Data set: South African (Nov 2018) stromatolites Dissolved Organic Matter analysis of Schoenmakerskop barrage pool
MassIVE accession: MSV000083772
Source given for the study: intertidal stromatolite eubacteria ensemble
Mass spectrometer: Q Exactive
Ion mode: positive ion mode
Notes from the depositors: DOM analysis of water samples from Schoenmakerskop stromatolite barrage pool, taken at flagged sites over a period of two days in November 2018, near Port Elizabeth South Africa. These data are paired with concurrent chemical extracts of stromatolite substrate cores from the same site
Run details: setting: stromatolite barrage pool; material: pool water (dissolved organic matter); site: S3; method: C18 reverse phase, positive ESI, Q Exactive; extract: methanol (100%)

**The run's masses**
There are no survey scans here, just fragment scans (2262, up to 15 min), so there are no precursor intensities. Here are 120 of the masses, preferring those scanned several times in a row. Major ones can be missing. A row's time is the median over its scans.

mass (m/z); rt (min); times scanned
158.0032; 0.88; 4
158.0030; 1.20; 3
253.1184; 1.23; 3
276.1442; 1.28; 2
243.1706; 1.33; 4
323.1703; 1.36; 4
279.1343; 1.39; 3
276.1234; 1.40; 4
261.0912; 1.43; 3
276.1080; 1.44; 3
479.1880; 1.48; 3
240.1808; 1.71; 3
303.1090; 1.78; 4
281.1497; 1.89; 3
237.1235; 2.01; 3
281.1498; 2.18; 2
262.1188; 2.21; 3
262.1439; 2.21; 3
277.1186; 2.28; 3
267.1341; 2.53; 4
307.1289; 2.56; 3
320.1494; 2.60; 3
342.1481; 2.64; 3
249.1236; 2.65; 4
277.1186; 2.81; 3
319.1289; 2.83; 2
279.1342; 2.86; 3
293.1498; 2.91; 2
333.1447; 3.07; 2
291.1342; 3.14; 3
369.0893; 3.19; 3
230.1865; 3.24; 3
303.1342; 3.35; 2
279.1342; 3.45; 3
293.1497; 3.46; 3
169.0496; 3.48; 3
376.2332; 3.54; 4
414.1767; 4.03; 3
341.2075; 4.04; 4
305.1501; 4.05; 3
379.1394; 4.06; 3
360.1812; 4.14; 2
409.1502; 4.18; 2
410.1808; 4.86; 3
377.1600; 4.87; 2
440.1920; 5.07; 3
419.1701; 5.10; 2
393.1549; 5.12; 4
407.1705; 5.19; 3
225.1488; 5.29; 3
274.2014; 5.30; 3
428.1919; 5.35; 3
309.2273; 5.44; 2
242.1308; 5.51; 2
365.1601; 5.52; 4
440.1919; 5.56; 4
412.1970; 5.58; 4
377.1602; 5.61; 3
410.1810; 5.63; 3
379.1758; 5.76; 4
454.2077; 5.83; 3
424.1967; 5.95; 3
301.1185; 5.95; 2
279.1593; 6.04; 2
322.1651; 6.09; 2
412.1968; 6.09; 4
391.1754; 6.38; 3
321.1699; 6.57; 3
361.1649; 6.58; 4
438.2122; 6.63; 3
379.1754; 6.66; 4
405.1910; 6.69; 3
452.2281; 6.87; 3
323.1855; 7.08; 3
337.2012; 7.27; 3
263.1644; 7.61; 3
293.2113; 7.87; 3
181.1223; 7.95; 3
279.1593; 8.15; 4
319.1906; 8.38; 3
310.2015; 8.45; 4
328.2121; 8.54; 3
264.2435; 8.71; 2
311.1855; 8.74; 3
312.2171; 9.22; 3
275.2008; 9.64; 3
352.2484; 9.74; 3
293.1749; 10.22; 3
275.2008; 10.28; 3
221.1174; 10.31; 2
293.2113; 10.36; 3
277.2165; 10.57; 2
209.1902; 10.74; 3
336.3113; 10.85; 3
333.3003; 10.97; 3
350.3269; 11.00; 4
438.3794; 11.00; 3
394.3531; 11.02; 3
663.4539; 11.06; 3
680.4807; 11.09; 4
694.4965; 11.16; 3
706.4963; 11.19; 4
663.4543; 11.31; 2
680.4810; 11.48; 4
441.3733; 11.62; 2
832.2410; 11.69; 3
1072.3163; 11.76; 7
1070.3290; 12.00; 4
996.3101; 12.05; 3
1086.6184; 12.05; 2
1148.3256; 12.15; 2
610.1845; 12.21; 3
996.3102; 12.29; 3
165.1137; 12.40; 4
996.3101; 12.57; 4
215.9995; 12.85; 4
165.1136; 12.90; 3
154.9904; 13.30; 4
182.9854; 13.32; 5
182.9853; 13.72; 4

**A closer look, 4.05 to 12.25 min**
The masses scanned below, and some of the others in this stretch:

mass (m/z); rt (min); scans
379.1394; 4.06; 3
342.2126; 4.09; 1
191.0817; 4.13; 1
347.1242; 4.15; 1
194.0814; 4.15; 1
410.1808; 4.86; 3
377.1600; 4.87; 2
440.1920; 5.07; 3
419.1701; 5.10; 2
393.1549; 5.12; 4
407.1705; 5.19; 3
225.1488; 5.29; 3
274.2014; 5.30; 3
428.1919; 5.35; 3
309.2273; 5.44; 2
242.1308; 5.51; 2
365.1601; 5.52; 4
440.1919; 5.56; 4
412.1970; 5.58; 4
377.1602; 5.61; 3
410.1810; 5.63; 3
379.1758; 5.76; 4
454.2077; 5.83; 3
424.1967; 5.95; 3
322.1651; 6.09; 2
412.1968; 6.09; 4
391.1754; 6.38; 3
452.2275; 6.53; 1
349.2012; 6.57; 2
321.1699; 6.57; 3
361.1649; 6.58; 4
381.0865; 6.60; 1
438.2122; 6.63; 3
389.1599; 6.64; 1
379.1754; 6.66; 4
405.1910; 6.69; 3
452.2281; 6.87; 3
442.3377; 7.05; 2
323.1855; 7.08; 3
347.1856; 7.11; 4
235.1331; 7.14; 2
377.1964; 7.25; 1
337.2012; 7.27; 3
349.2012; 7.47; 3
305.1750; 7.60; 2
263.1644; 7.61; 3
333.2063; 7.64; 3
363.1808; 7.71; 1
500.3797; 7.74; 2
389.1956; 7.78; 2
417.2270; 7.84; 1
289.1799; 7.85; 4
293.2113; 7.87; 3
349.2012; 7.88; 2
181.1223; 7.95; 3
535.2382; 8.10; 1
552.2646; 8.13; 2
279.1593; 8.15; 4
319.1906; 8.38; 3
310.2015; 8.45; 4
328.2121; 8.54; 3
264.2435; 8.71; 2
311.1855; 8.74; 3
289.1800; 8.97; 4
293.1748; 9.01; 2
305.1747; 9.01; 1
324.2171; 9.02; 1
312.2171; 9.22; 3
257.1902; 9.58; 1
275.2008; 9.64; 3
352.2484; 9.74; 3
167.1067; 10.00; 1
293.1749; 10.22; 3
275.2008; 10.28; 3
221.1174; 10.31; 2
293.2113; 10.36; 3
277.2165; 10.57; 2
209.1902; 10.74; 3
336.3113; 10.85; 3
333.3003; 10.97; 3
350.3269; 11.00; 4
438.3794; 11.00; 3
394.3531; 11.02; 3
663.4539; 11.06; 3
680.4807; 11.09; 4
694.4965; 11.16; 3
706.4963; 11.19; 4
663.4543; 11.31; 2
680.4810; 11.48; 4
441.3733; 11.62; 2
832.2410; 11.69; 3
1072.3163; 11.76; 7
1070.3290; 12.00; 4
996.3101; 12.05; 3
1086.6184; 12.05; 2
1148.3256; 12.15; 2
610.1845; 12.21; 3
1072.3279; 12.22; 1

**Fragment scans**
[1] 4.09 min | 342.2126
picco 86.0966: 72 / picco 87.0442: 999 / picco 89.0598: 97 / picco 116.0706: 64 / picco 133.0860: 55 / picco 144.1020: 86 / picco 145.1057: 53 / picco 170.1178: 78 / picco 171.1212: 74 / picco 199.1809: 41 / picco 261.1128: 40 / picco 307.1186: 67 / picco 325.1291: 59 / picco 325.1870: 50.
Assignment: Ion C14H32NO8+, likely [M+NH4]+ of C14H28O8; structure open.
Assigned peaks: 170.1178 C9H16NO2+; 89.0598 C4H9O2+; 87.0442 C4H7O2+
Candidates for C14H28O8 [M+NH4]+, with the chance of each: formylmethyl hexaethylene glycol, O=CCOCCOCCOCCOCCOCCOCCO 0.10; CC(=O)OCCOCCOCCOCCOCCOCCO (in silico) 0.03; not listed 0.87

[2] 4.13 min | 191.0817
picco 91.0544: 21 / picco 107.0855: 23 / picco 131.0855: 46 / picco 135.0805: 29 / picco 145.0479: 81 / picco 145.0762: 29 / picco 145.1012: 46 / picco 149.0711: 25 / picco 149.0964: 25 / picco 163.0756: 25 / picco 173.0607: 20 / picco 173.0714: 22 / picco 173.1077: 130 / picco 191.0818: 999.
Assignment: Ion formula probably C10H11N2O2+.

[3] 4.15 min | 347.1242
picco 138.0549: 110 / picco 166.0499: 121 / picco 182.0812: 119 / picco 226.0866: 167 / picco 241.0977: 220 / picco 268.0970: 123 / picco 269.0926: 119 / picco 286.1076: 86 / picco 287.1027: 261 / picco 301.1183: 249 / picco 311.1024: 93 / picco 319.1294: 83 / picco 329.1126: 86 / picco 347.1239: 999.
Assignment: Ion C17H19N2O6+, likely [M+H]+ of C17H18N2O6; structure open.
Assigned peaks: 347.1239 C17H19N2O6+ (precursor); 329.1126 C17H17N2O5+ (loss of H2O); 319.1294 C16H19N2O5+ (loss of CO); 311.1024 C17H15N2O4+ (loss of 2 H2O); 301.1183 C16H17N2O4+ (loss of CH2O2); 287.1027 C15H15N2O4+ (loss of C2H4O2); 286.1076 C16H16NO4+ (loss of CH3NO2); 269.0926 C15H13N2O3+ (loss of C2H6O3); 268.0970 C16H14NO3+ (loss of CH5NO3); 241.0977 C14H13N2O2+ (loss of C3H6O4); 226.0866 C14H12NO2+ (loss of C3H7NO4); 182.0812 C9H12NO3+ (loss of C8H7NO3); 166.0499 C8H8NO3+ (loss of C9H11NO3); 138.0549 C7H8NO2+

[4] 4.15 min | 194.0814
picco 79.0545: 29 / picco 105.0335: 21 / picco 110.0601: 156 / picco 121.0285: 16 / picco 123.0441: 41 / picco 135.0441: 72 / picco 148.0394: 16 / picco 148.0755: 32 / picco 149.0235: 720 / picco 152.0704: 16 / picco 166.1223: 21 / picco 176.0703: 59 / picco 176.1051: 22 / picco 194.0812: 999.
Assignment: Ion C10H12NO3+, likely [M+H]+ of C10H11NO3; structure open.
Assigned peaks: 194.0812 C10H12NO3+ (precursor); 176.0703 C10H10NO2+ (loss of H2O); 149.0235 C8H5O3+ (loss of C2H7N); 148.0755 C9H10NO+ (loss of CH2O2); 135.0441 C8H7O2+ (loss of C2H5NO); 123.0441 C7H7O2+ (loss of C3H5NO); 110.0601 C6H8NO+ (loss of C4H4O2)

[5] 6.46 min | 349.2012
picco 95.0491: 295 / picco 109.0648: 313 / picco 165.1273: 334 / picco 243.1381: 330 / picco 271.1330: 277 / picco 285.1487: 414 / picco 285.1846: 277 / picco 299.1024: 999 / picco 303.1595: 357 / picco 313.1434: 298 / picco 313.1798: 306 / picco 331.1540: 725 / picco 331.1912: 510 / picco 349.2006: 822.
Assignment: Ion C20H29O5+, likely [M+H]+ of C20H28O5; structure open.
Assigned peaks: 349.2006 C20H29O5+ (precursor); 331.1912 C20H27O4+ (loss of H2O); 313.1798 C20H25O3+ (loss of 2 H2O); 303.1595 C18H23O4+ (loss of C2H6O); 285.1846 C19H25O2+ (loss of CH2O2 + H2O); 285.1487 C18H21O3+; 271.1330 C17H19O3+; 243.1381 C16H19O2+ (loss of C4H10O3); 165.1273 C11H17O+ (loss of C9H12O4); 109.0648 C7H9O+; 95.0491 C6H7O+

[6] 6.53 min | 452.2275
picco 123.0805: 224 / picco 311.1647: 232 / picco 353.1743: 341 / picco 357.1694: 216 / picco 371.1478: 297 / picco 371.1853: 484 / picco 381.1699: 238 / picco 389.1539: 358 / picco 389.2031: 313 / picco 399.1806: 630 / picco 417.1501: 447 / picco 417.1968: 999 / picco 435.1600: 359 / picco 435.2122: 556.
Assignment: The ion is C23H34NO8+.
Assigned peaks: 399.1806 C23H27O6+ (loss of 2 H2O + NH3); 389.2031 C18H31NO8+•; 381.1699 C23H25O5+; 371.1853 C22H27O5+; 371.1478 C21H23O6+; 357.1694 C21H25O5+; 353.1743 C22H25O4+; 311.1647 C20H23O3+

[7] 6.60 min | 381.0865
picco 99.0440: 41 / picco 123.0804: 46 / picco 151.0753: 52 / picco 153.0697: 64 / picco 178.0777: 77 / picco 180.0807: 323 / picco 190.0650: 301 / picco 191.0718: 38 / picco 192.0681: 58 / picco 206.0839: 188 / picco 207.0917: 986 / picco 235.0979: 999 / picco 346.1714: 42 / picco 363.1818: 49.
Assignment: [M+H]+ of C18H13ClN6O2; a weak lead is O=C(O)c1c(Cl)ncn1Cc1ccc(-c2ccccc2-c2nn[nH]n2)cc1 or something close to it.
Assigned peaks: 235.0979 C14H11N4+ (loss of C4H3ClN2O2); 207.0917 C14H11N2+ (loss of C4H3ClN4O2); 206.0839 C14H10N2+•; 190.0650 C14H8N+ (loss of C4H6ClN5O2); 180.0807 C13H10N+; 153.0697 C12H9+; 99.0440 C5H7O2+
Candidates for C18H13ClN6O2 [M+H]+, with the chance of each: O=C(O)c1c(Cl)ncn1Cc1ccc(-c2ccccc2-c2nn[nH]n2)cc1 0.18; O=c1[nH]c(=O)n(Cc2ccc(-c3ccccc3-c3nn[nH]n3)cc2)cc1Cl (in silico) 0.03; not listed 0.79

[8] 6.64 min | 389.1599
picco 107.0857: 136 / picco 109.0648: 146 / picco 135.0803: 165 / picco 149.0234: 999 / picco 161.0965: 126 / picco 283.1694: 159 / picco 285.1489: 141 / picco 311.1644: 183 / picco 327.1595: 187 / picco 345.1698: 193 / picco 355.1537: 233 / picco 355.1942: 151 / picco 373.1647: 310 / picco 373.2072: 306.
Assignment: Ion formula probably C21H25O7+.
Assigned peaks: 345.1698 C20H25O5+ (loss of CO2); 327.1595 C20H23O4+ (loss of CH2O3); 311.1644 C20H23O3+ (loss of CH2O4); 285.1489 C18H21O3+ (loss of C3H4O4); 283.1694 C19H23O2+ (loss of C2H2O5); 161.0965 C11H13O+; 149.0234 C8H5O3+; 135.0803 C9H11O+; 109.0648 C7H9O+; 107.0857 C8H11+

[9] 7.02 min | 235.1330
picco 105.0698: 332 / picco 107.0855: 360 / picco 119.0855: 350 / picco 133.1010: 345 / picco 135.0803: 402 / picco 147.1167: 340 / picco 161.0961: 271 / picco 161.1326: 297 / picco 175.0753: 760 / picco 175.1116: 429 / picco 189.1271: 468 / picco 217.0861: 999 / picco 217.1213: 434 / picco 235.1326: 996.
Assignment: The ion is C14H19O3+.
Assigned peaks: 235.1326 C14H19O3+ (precursor); 217.1213 C14H17O2+ (loss of H2O); 189.1271 C13H17O+ (loss of CH2O2); 175.1116 C12H15O+ (loss of C2H4O2); 175.0753 C11H11O2+ (loss of C3H8O); 161.1326 C12H17+ (loss of C2H2O3); 161.0961 C11H13O+ (loss of C3H6O2); 147.1167 C11H15+ (loss of C3H4O3); 135.0803 C9H11O+ (loss of C5H8O2); 119.0855 C9H11+ (loss of C5H8O3); 107.0855 C8H11+ (loss of C6H8O3); 105.0698 C8H9+ (loss of C6H10O3)

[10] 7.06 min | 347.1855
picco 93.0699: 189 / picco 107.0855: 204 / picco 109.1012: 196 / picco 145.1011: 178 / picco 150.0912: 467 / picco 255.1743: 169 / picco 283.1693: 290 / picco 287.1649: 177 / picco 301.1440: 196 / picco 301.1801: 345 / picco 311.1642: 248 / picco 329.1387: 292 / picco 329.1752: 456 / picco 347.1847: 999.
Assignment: The ion is C20H27O5+.
Assigned peaks: 347.1847 C20H27O5+ (precursor); 329.1752 C20H25O4+ (loss of H2O); 311.1642 C20H23O3+ (loss of 2 H2O); 301.1801 C19H25O3+ (loss of CH2O2); 301.1440 C18H21O4+ (loss of C2H6O); 287.1649 C18H23O3+ (loss of C2H4O2); 283.1693 C19H23O2+ (loss of CH2O2 + H2O); 255.1743 C18H23O+ (loss of C2H4O4); 145.1011 C11H13+; 109.1012 C8H13+; 107.0855 C8H11+; 93.0699 C7H9+

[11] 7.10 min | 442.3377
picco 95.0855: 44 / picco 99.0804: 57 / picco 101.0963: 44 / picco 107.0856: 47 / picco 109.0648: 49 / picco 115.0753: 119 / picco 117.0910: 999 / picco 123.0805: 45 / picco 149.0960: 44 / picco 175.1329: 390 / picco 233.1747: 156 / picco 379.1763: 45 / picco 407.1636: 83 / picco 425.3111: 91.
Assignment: Likely PPG (7), CC(O)COC(C)COC(C)COC(C)COC(C)COC(C)COC(C)CO (C21H44O8, [M+NH4]+).
Assigned peaks: 425.3111 C21H45O8+ (loss of NH3); 233.1747 C12H25O4+; 175.1329 C9H19O3+; 149.0960 C10H13O+; 117.0910 C6H13O2+; 115.0753 C6H11O2+; 109.0648 C7H9O+; 107.0856 C8H11+; 101.0963 C6H13O+; 99.0804 C6H11O+; 95.0855 C7H11+
Candidates for C21H44O8 [M+NH4]+, with the chance of each: PPG (7), CC(O)COC(C)COC(C)COC(C)COC(C)COC(C)COC(C)CO 0.72; CC(O)COCC(C)OCC(C)OCC(C)OCC(C)OCC(C)OCC(C)O 0.04; not listed 0.24

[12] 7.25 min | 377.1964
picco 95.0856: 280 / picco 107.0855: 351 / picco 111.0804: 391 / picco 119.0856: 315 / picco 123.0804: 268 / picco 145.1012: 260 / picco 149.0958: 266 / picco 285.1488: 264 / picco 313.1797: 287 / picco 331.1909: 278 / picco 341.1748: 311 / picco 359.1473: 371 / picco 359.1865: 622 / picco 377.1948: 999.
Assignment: Ion C21H29O6+, likely [M+H]+ of C21H28O6; structure open.
Assigned peaks: 377.1948 C21H29O6+ (precursor); 341.1748 C21H25O4+ (loss of 2 H2O); 331.1909 C20H27O4+ (loss of CH2O2); 313.1797 C20H25O3+ (loss of CH2O2 + H2O); 285.1488 C18H21O3+ (loss of C3H8O3); 149.0958 C10H13O+; 145.1012 C11H13+; 119.0856 C9H11+; 111.0804 C7H11O+; 107.0855 C8H11+; 95.0856 C7H11+
Candidates for C21H28O6 [M+H]+, with the chance of each: picrasin B, COC1=C(C)C2CC(=O)OC3CC4C(C)CC(O)C(=O)C4(C)C(C1=O)C32C 0.27; not listed 0.73

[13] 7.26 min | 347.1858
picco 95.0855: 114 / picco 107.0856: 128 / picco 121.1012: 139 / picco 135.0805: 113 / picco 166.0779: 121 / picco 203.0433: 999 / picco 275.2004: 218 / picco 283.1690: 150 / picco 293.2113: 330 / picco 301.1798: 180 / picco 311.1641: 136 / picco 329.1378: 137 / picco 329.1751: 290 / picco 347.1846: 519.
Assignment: The ion is C20H27O5+.
Assigned peaks: 347.1846 C20H27O5+ (precursor); 329.1751 C20H25O4+ (loss of H2O); 311.1641 C20H23O3+ (loss of 2 H2O); 301.1798 C19H25O3+ (loss of CH2O2); 283.1690 C19H23O2+ (loss of CH2O2 + H2O); 275.2004 C18H27O2+ (loss of C2O3); 166.0779 C13H10+•; 135.0805 C9H11O+; 107.0856 C8H11+; 95.0855 C7H11+

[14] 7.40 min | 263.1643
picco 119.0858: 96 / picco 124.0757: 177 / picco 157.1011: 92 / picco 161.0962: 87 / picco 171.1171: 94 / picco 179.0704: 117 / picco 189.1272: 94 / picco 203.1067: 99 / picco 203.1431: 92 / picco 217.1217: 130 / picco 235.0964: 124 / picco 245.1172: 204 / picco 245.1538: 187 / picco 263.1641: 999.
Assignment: The ion is C16H23O3+.
Assigned peaks: 263.1641 C16H23O3+ (precursor); 245.1538 C16H21O2+ (loss of H2O); 217.1217 C14H17O2+ (loss of C2H6O); 203.1431 C14H19O+ (loss of C2H4O2); 203.1067 C13H15O2+ (loss of C3H8O); 189.1272 C13H17O+ (loss of C3H6O2); 179.0704 C10H11O3+ (loss of C6H12); 171.1171 C13H15+ (loss of C3H8O3); 161.0962 C11H13O+ (loss of C5H10O2); 157.1011 C12H13+ (loss of C4H10O3); 119.0858 C9H11+ (loss of C7H12O3)

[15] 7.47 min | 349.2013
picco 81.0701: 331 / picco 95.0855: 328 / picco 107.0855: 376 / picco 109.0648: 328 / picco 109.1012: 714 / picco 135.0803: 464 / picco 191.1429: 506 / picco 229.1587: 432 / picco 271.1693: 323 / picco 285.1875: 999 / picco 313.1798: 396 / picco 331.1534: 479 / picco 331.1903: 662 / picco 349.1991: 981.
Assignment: Ion C20H29O5+, likely [M+H]+ of C20H28O5; structure open.
Assigned peaks: 349.1991 C20H29O5+ (precursor); 331.1903 C20H27O4+ (loss of H2O); 313.1798 C20H25O3+ (loss of 2 H2O); 271.1693 C18H23O2+ (loss of C2H6O3); 229.1587 C16H21O+ (loss of C4H8O4); 191.1429 C13H19O+ (loss of C7H10O4); 135.0803 C9H11O+; 109.1012 C8H13+; 109.0648 C7H9O+; 107.0855 C8H11+; 95.0855 C7H11+; 81.0701 C6H9+

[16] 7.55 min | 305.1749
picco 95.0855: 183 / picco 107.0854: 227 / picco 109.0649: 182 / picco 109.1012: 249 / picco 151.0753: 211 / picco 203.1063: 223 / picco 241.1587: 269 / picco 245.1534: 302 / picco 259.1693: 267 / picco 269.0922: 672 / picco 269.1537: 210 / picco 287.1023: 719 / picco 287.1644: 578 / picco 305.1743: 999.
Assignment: The ion is C18H25O4+.
Assigned peaks: 305.1743 C18H25O4+ (precursor); 287.1644 C18H23O3+ (loss of H2O); 269.1537 C18H21O2+ (loss of 2 H2O); 259.1693 C17H23O2+ (loss of CH2O2); 245.1534 C16H21O2+ (loss of C2H4O2); 241.1587 C17H21O+ (loss of CH2O2 + H2O); 203.1063 C13H15O2+ (loss of C5H10O2); 151.0753 C9H11O2+ (loss of C9H14O2); 109.1012 C8H13+ (loss of C10H12O4); 109.0649 C7H9O+ (loss of C11H16O3); 107.0854 C8H11+ (loss of C10H14O4); 95.0855 C7H11+

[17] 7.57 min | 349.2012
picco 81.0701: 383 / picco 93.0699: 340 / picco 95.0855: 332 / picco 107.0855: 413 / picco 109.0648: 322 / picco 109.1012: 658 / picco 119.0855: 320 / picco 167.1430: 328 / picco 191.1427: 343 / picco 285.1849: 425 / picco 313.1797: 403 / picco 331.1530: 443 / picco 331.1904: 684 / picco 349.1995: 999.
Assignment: Ion C20H29O5+, likely [M+H]+ of C20H28O5; structure open.
Assigned peaks: 349.1995 C20H29O5+ (precursor); 331.1904 C20H27O4+ (loss of H2O); 313.1797 C20H25O3+ (loss of 2 H2O); 285.1849 C19H25O2+ (loss of CH2O2 + H2O); 191.1427 C13H19O+ (loss of C7H10O4); 167.1430 C11H19O+ (loss of C9H10O4); 119.0855 C9H11+; 109.1012 C8H13+; 109.0648 C7H9O+; 107.0855 C8H11+; 95.0855 C7H11+; 93.0699 C7H9+; 81.0701 C6H9+

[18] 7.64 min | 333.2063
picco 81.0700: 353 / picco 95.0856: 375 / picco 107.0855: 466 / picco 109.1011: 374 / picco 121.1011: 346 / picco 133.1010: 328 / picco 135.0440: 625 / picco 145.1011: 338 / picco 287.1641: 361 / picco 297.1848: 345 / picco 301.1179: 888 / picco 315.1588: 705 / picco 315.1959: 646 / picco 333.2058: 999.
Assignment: The ion is C20H29O4+.
Assigned peaks: 333.2058 C20H29O4+ (precursor); 315.1959 C20H27O3+ (loss of H2O); 297.1848 C20H25O2+ (loss of 2 H2O); 287.1641 C18H23O3+ (loss of C2H6O); 145.1011 C11H13+ (loss of C9H16O4); 135.0440 C8H7O2+ (loss of C12H22O2); 109.1011 C8H13+; 107.0855 C8H11+; 95.0856 C7H11+; 81.0700 C6H9+

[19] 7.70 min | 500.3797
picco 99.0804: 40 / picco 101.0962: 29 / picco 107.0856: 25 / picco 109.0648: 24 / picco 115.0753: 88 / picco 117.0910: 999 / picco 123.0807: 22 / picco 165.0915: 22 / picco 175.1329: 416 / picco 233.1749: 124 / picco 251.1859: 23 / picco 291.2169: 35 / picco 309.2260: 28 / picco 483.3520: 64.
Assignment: Likely PPG (8), CC(O)COC(C)COC(C)COC(C)COC(C)COC(C)COC(C)COC(C)CO (C24H50O9, [M+NH4]+).
Assigned peaks: 483.3520 C24H51O9+ (loss of NH3); 233.1749 C12H25O4+; 175.1329 C9H19O3+; 117.0910 C6H13O2+; 115.0753 C6H11O2+; 99.0804 C6H11O+
Candidates for C24H50O9 [M+NH4]+, with the chance of each: PPG (8), CC(O)COC(C)COC(C)COC(C)COC(C)COC(C)COC(C)COC(C)CO 0.75; OCCCOCCCOCCCOCCCOCCCOCCCOCCCOCCCO 0.05; CC(O)COC(C)COC(C)COC(C)COCC(C)OCC(C)OCC(C)OCC(C)O 0.04; not listed 0.16

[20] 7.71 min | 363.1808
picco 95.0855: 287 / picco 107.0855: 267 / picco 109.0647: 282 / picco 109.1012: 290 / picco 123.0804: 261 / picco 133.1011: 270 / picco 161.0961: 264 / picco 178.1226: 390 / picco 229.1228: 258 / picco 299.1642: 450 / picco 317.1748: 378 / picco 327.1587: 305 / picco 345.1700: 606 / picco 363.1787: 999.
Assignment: Ion C20H27O6+, likely [M+H]+ of C20H26O6; structure open.
Assigned peaks: 363.1787 C20H27O6+ (precursor); 345.1700 C20H25O5+ (loss of H2O); 327.1587 C20H23O4+ (loss of 2 H2O); 317.1748 C19H25O4+ (loss of CH2O2); 299.1642 C19H23O3+ (loss of CH2O2 + H2O); 229.1228 C15H17O2+ (loss of C5H10O4); 161.0961 C11H13O+; 109.1012 C8H13+; 109.0647 C7H9O+; 107.0855 C8H11+; 95.0855 C7H11+

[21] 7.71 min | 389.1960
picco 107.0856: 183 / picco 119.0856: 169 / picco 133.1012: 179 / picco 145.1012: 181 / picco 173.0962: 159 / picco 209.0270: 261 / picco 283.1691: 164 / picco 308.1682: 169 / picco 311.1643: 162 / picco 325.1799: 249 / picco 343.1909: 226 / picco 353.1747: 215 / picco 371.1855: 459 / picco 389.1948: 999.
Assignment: Ion C22H29O6+, likely [M+H]+ of C22H28O6; structure open.
Assigned peaks: 389.1948 C22H29O6+ (precursor); 371.1855 C22H27O5+ (loss of H2O); 353.1747 C22H25O4+ (loss of 2 H2O); 343.1909 C21H27O4+ (loss of CH2O2); 325.1799 C21H25O3+ (loss of CH2O2 + H2O); 311.1643 C20H23O3+ (loss of C2H6O3); 283.1691 C19H23O2+ (loss of C3H6O4); 173.0962 C12H13O+; 145.1012 C11H13+; 119.0856 C9H11+; 107.0856 C8H11+

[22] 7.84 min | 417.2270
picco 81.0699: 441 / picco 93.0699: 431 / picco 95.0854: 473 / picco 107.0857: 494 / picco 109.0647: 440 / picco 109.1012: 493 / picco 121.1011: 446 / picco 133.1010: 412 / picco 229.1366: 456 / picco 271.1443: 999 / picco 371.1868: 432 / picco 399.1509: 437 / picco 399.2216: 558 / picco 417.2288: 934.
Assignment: Ion formula probably C24H33O6+.
Assigned peaks: 417.2288 C24H33O6+ (precursor); 109.1012 C8H13+; 109.0647 C7H9O+; 107.0857 C8H11+; 95.0854 C7H11+; 93.0699 C7H9+; 81.0699 C6H9+

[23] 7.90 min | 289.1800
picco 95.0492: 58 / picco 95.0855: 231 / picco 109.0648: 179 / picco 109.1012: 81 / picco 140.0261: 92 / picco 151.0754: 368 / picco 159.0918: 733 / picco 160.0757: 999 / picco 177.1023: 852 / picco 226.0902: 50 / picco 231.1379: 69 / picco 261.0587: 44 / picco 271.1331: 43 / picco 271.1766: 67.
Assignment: The ion is C18H25O3+. This scan alone may not settle the call. Much of the strong signal is not assigned to this ion.

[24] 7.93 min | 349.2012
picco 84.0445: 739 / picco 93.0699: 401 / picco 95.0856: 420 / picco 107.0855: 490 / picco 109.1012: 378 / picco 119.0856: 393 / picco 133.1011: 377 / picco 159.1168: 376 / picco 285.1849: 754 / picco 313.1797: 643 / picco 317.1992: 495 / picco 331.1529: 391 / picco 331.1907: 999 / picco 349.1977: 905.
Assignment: Losses from the precursor: H2O to 331.1907, 2 H2O to 313.1797, CH2O2 + H2O to 285.1849. Small ions: 159.1168 C12H15+, 119.0856 C9H11+, 109.1012 C8H13+, 107.0855 C8H11+, 95.0856 C7H11+, 93.0699 C7H9+, 84.0445 C4H6NO+. Formula: undetermined. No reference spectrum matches.

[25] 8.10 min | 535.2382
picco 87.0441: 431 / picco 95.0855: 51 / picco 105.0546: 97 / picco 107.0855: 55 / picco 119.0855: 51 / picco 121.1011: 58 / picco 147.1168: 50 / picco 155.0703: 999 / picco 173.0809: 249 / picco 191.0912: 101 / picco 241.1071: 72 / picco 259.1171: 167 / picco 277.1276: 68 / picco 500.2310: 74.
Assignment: Likely CC(O)CC(=O)OC(C)CC(=O)OC(C)CC(=O)OC(C)CC(=O)OC(C)CC(=O)OC(C)CC(=O)O (C24H38O13, [M+H]+). Likely class: Carboxylic acids and derivatives.
Assigned peaks: 277.1276 C12H21O7+; 259.1171 C12H19O6+; 241.1071 C12H17O5+; 191.0912 C8H15O5+; 173.0809 C8H13O4+; 155.0703 C8H11O3+; 147.1168 C11H15+; 119.0855 C9H11+; 107.0855 C8H11+; 105.0546 C4H9O3+; 95.0855 C7H11+; 87.0441 C4H7O2+
Candidates for C24H38O13 [M+H]+, with the chance of each: CC(O)CC(=O)OC(C)CC(=O)OC(C)CC(=O)OC(C)CC(=O)OC(C)CC(=O)OC(C)CC(=O)O 0.71; not listed 0.29

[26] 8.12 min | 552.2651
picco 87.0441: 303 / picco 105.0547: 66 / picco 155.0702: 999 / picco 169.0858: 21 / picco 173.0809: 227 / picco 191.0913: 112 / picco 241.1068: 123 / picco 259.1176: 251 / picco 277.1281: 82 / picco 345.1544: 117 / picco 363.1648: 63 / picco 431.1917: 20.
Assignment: Comes out with scan 25, and the two masses fit one molecule, C24H38O13, as [M+H]+ there and [M+NH4]+ here. Likely CC(O)CC(=O)OC(C)CC(=O)OC(C)CC(=O)OC(C)CC(=O)OC(C)CC(=O)OC(C)CC(=O)O (C24H38O13, [M+NH4]+).
Assigned peaks: 363.1648 C16H27O9+ (loss of C8H15NO4); 345.1544 C16H25O8+; 277.1281 C12H21O7+; 259.1176 C12H19O6+; 241.1068 C12H17O5+; 191.0913 C8H15O5+; 173.0809 C8H13O4+; 155.0702 C8H11O3+; 105.0547 C4H9O3+; 87.0441 C4H7O2+
Candidates for C24H38O13 [M+NH4]+, with the chance of each: CC(O)CC(=O)OC(C)CC(=O)OC(C)CC(=O)OC(C)CC(=O)OC(C)CC(=O)OC(C)CC(=O)O 0.76; not listed 0.24

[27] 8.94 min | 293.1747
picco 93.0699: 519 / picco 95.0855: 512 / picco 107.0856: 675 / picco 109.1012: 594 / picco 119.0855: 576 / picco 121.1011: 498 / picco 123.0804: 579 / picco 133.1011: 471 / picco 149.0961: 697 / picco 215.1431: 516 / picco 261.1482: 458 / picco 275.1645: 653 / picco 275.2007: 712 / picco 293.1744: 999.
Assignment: The ion is C17H25O4+.
Assigned peaks: 293.1744 C17H25O4+ (precursor); 275.1645 C17H23O3+ (loss of H2O); 261.1482 C16H21O3+ (loss of CH4O); 215.1431 C15H19O+ (loss of C2H6O3); 149.0961 C10H13O+ (loss of C7H12O3); 119.0855 C9H11+ (loss of C8H14O4); 109.1012 C8H13+ (loss of C9H12O4); 107.0856 C8H11+ (loss of C9H14O4); 95.0855 C7H11+ (loss of C10H14O4); 93.0699 C7H9+

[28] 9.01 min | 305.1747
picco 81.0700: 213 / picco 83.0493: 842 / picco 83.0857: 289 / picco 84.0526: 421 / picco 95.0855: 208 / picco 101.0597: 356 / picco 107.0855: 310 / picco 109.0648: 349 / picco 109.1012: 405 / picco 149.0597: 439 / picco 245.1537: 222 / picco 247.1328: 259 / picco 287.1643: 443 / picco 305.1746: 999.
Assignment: The ion is C18H25O4+.
Assigned peaks: 305.1746 C18H25O4+ (precursor); 287.1643 C18H23O3+ (loss of H2O); 247.1328 C15H19O3+ (loss of C3H6O); 245.1537 C16H21O2+ (loss of C2H4O2); 149.0597 C9H9O2+ (loss of C9H16O2); 109.1012 C8H13+ (loss of C10H12O4); 109.0648 C7H9O+ (loss of C11H16O3); 107.0855 C8H11+ (loss of C10H14O4); 101.0597 C5H9O2+; 95.0855 C7H11+; 83.0857 C6H11+; 83.0493 C5H7O+; 81.0700 C6H9+

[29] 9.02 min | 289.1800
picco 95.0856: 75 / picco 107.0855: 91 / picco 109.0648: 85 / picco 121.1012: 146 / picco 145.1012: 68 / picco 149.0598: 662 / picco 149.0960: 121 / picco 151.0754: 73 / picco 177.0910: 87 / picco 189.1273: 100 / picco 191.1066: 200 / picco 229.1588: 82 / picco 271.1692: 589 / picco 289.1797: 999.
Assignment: The ion is C18H25O3+.
Assigned peaks: 289.1797 C18H25O3+ (precursor); 271.1692 C18H23O2+ (loss of H2O); 229.1588 C16H21O+ (loss of C2H4O2); 191.1066 C12H15O2+ (loss of C6H10O); 189.1273 C13H17O+ (loss of C5H8O2); 177.0910 C11H13O2+ (loss of C7H12O); 151.0754 C9H11O2+ (loss of C9H14O); 149.0960 C10H13O+ (loss of C8H12O2); 149.0598 C9H9O2+ (loss of C9H16O); 145.1012 C11H13+ (loss of C7H12O3); 109.0648 C7H9O+ (loss of C11H16O2); 107.0855 C8H11+ (loss of C10H14O3); 95.0856 C7H11+ (loss of C11H14O3)

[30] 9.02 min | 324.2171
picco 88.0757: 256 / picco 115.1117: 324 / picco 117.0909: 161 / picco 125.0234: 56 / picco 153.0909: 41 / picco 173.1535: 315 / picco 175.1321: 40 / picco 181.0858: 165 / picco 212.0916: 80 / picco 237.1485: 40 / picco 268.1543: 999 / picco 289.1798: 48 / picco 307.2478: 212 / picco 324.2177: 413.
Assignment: The ion is C18H30NO4+.
Assigned peaks: 324.2177 C18H30NO4+ (precursor); 289.1798 C18H25O3+ (loss of H2O + NH3); 268.1543 C14H22NO4+ (loss of C4H8); 212.0916 C10H14NO4+ (loss of C8H16); 181.0858 C10H13O3+ (loss of C8H17NO); 173.1535 C10H21O2+ (loss of C8H9NO2); 153.0909 C9H13O2+ (loss of C9H17NO2); 125.0234 C6H5O3+ (loss of C12H25NO); 117.0909 C6H13O2+; 115.1117 C7H15O+

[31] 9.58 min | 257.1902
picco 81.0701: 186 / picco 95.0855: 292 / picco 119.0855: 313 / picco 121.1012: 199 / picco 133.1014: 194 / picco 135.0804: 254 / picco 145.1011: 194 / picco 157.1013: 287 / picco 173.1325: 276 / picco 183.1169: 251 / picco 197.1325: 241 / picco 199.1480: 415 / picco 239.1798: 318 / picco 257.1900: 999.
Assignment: The ion is C18H25O+. This scan alone may not settle the call.
Assigned peaks: 257.1900 C18H25O+ (precursor); 239.1798 C18H23+ (loss of H2O); 199.1480 C15H19+ (loss of C3H6O); 197.1325 C15H17+ (loss of C3H8O); 183.1169 C14H15+ (loss of C4H10O); 173.1325 C13H17+ (loss of C5H8O); 157.1013 C12H13+ (loss of C6H12O); 145.1011 C11H13+ (loss of C7H12O); 135.0804 C9H11O+ (loss of C9H14); 119.0855 C9H11+ (loss of C9H14O); 95.0855 C7H11+ (loss of C11H14O); 81.0701 C6H9+ (loss of C12H16O)

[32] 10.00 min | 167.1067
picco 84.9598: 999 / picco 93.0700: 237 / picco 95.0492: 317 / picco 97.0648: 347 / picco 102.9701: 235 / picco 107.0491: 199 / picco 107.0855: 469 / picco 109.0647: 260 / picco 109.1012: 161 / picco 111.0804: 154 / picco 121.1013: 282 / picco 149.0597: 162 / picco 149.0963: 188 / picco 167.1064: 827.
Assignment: Ion C10H15O2+, likely [M+H]+ of C10H14O2; structure open.
Assigned peaks: 167.1064 C10H15O2+ (precursor); 149.0963 C10H13O+ (loss of H2O); 111.0804 C7H11O+ (loss of C3H4O); 109.1012 C8H13+ (loss of C2H2O2); 109.0647 C7H9O+ (loss of C3H6O); 107.0855 C8H11+ (loss of C2H4O2); 107.0491 C7H7O+ (loss of C3H8O); 97.0648 C6H9O+ (loss of C4H6O); 95.0492 C6H7O+ (loss of C4H8O); 93.0700 C7H9+ (loss of C3H6O2)

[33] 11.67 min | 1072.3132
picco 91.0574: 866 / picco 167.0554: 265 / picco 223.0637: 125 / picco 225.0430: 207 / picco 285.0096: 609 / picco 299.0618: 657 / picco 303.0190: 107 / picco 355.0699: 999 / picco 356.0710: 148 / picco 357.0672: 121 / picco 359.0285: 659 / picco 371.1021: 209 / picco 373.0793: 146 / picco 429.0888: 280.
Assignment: Likely siloxane background ion.

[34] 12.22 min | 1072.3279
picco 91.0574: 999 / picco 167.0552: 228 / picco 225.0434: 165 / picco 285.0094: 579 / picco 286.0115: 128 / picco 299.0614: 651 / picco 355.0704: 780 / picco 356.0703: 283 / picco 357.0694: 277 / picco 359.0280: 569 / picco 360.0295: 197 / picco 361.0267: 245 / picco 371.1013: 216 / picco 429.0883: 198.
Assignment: Likely siloxane background ion.

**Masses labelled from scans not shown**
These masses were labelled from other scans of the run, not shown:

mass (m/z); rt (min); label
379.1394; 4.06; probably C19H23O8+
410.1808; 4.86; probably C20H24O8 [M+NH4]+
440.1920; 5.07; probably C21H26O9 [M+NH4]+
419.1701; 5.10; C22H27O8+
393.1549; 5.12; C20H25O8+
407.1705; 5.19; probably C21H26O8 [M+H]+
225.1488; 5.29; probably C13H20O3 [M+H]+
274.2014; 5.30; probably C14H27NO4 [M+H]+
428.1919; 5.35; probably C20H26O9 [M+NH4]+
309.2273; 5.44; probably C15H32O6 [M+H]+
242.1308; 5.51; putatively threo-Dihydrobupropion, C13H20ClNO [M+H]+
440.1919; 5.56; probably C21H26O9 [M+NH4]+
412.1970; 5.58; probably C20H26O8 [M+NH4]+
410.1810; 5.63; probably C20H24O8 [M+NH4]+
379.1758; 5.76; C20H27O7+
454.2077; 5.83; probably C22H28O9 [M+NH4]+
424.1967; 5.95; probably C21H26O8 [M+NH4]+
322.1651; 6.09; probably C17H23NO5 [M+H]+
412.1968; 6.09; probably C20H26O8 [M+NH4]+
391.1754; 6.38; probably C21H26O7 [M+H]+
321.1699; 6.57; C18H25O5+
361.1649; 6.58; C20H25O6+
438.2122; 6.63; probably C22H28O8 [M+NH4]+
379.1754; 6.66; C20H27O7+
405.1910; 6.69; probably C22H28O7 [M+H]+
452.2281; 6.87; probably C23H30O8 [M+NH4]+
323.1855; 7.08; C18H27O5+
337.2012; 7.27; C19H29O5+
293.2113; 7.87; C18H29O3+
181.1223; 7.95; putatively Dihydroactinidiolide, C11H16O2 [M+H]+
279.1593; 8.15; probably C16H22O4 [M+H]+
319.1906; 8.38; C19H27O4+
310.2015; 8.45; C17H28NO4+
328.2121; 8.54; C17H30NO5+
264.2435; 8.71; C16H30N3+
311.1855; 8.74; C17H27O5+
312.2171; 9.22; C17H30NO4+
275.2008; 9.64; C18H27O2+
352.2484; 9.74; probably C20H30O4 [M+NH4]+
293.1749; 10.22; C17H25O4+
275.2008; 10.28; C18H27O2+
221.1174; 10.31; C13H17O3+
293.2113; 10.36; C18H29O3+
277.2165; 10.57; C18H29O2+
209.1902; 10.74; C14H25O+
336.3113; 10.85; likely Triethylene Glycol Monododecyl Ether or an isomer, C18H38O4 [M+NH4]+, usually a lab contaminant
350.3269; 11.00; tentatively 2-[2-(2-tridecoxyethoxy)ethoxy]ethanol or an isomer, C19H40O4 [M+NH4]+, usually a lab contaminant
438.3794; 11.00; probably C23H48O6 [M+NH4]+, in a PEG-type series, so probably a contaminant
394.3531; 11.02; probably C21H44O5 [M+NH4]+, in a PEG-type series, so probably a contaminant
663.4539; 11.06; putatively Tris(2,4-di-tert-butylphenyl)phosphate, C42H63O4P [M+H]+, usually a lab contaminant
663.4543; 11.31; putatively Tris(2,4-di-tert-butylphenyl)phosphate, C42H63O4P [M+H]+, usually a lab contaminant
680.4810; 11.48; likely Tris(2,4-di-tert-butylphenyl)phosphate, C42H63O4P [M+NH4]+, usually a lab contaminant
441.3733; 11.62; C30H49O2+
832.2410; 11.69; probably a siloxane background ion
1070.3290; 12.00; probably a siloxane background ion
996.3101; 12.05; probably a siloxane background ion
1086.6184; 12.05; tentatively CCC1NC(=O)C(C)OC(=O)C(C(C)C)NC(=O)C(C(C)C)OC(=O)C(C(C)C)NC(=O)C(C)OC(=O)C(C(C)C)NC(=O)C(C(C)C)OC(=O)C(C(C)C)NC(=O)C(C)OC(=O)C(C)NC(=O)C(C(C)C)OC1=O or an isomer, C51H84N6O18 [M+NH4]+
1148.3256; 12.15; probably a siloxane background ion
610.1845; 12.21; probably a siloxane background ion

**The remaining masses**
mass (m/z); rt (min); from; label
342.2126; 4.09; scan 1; probably C14H28O8 [M+NH4]+
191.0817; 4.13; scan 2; tentatively C10H11N2O2+
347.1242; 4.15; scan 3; probably C17H18N2O6 [M+H]+
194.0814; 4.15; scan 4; probably C10H11NO3 [M+H]+
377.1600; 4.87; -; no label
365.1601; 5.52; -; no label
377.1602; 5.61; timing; probably [M+H-H2O]+ of the molecule that gives 412.1970 (C20H26O8)
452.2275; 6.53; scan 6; C23H34NO8+
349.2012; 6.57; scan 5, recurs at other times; probably C20H28O5 [M+H]+ (perhaps background, or a peak's tail)
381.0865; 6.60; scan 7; tentatively O=C(O)c1c(Cl)ncn1Cc1ccc(-c2ccccc2-c2nn[nH]n2)cc1 or an isomer, C18H13ClN6O2 [M+H]+
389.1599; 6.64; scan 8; tentatively C21H25O7+
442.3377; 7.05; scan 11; likely PPG (7), C21H44O8 [M+NH4]+, usually a lab contaminant
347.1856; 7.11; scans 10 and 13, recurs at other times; C20H27O5+ (perhaps background, or a peak's tail)
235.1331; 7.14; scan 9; C14H19O3+
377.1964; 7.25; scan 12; probably C21H28O6 [M+H]+
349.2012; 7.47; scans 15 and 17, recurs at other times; probably C20H28O5 [M+H]+ (perhaps background, or a peak's tail)
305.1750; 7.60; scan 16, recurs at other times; C18H25O4+ (perhaps background, or a peak's tail)
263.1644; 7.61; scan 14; C16H23O3+
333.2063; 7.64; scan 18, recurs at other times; C20H29O4+ (perhaps background, or a peak's tail)
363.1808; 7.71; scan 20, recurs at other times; probably C20H26O6 [M+H]+ (perhaps background, or a peak's tail)
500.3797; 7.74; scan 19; likely PPG (8), C24H50O9 [M+NH4]+, usually a lab contaminant
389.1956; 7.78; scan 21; probably C22H28O6 [M+H]+
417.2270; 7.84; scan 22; tentatively C24H33O6+
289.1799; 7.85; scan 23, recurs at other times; probably C18H25O3+ (the spectrum may be mixed) (perhaps background, or a peak's tail)
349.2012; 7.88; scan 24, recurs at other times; no label (perhaps background, or a peak's tail)
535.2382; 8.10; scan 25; likely CC(O)CC(=O)OC(C)CC(=O)OC(C)CC(=O)OC(C)CC(=O)OC(C)CC(=O)OC(C)CC(=O)O, C24H38O13 [M+H]+, usually a lab contaminant
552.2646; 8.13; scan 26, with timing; probably [M+NH4]+ of the molecule that gives 535.2382 (C24H38O13), usually a lab contaminant
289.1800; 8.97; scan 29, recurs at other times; C18H25O3+ (perhaps background, or a peak's tail)
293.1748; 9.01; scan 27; C17H25O4+
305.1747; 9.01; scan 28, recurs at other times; C18H25O4+ (perhaps background, or a peak's tail)
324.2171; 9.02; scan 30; C18H30NO4+
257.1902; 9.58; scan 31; probably C18H25O+
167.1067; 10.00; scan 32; probably C10H14O2 [M+H]+
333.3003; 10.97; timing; probably [M+H]+ of the molecule that gives 350.3269 (tentatively 2-[2-(2-tridecoxyethoxy)ethoxy]ethanol or an isomer), usually a lab contaminant
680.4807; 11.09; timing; probably [M+NH4]+ of the molecule that gives 663.4539 (putatively Tris(2,4-di-tert-butylphenyl)phosphate), usually a lab contaminant
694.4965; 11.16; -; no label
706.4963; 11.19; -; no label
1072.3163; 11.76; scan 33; probably a siloxane background ion
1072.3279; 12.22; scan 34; probably a siloxane background ion

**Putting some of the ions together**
- At 5.58 min, 2 masses probably come from one molecule, C20H26O8: 412.1970 [M+NH4]+ and 377.1602 [M+H-H2O]+.
- At 8.10 min, 2 masses probably come from one molecule, likely CC(O)CC(=O)OC(C)CC(=O)OC(C)CC(=O)OC(C)CC(=O)OC(C)CC(=O)OC(C)CC(=O)O (C24H38O13), usually a lab contaminant: 535.2382 [M+H]+ and 552.2646 [M+NH4]+.
- At 11.00 min, 2 masses probably come from one molecule, tentatively 2-[2-(2-tridecoxyethoxy)ethoxy]ethanol or an isomer (C19H40O4), usually a lab contaminant: 350.3269 [M+NH4]+ and 333.3003 [M+H]+.
- At 11.06 min, 2 masses probably come from one molecule, putatively Tris(2,4-di-tert-butylphenyl)phosphate (C42H63O4P), usually a lab contaminant: 663.4539 [M+H]+ and 680.4807 [M+NH4]+.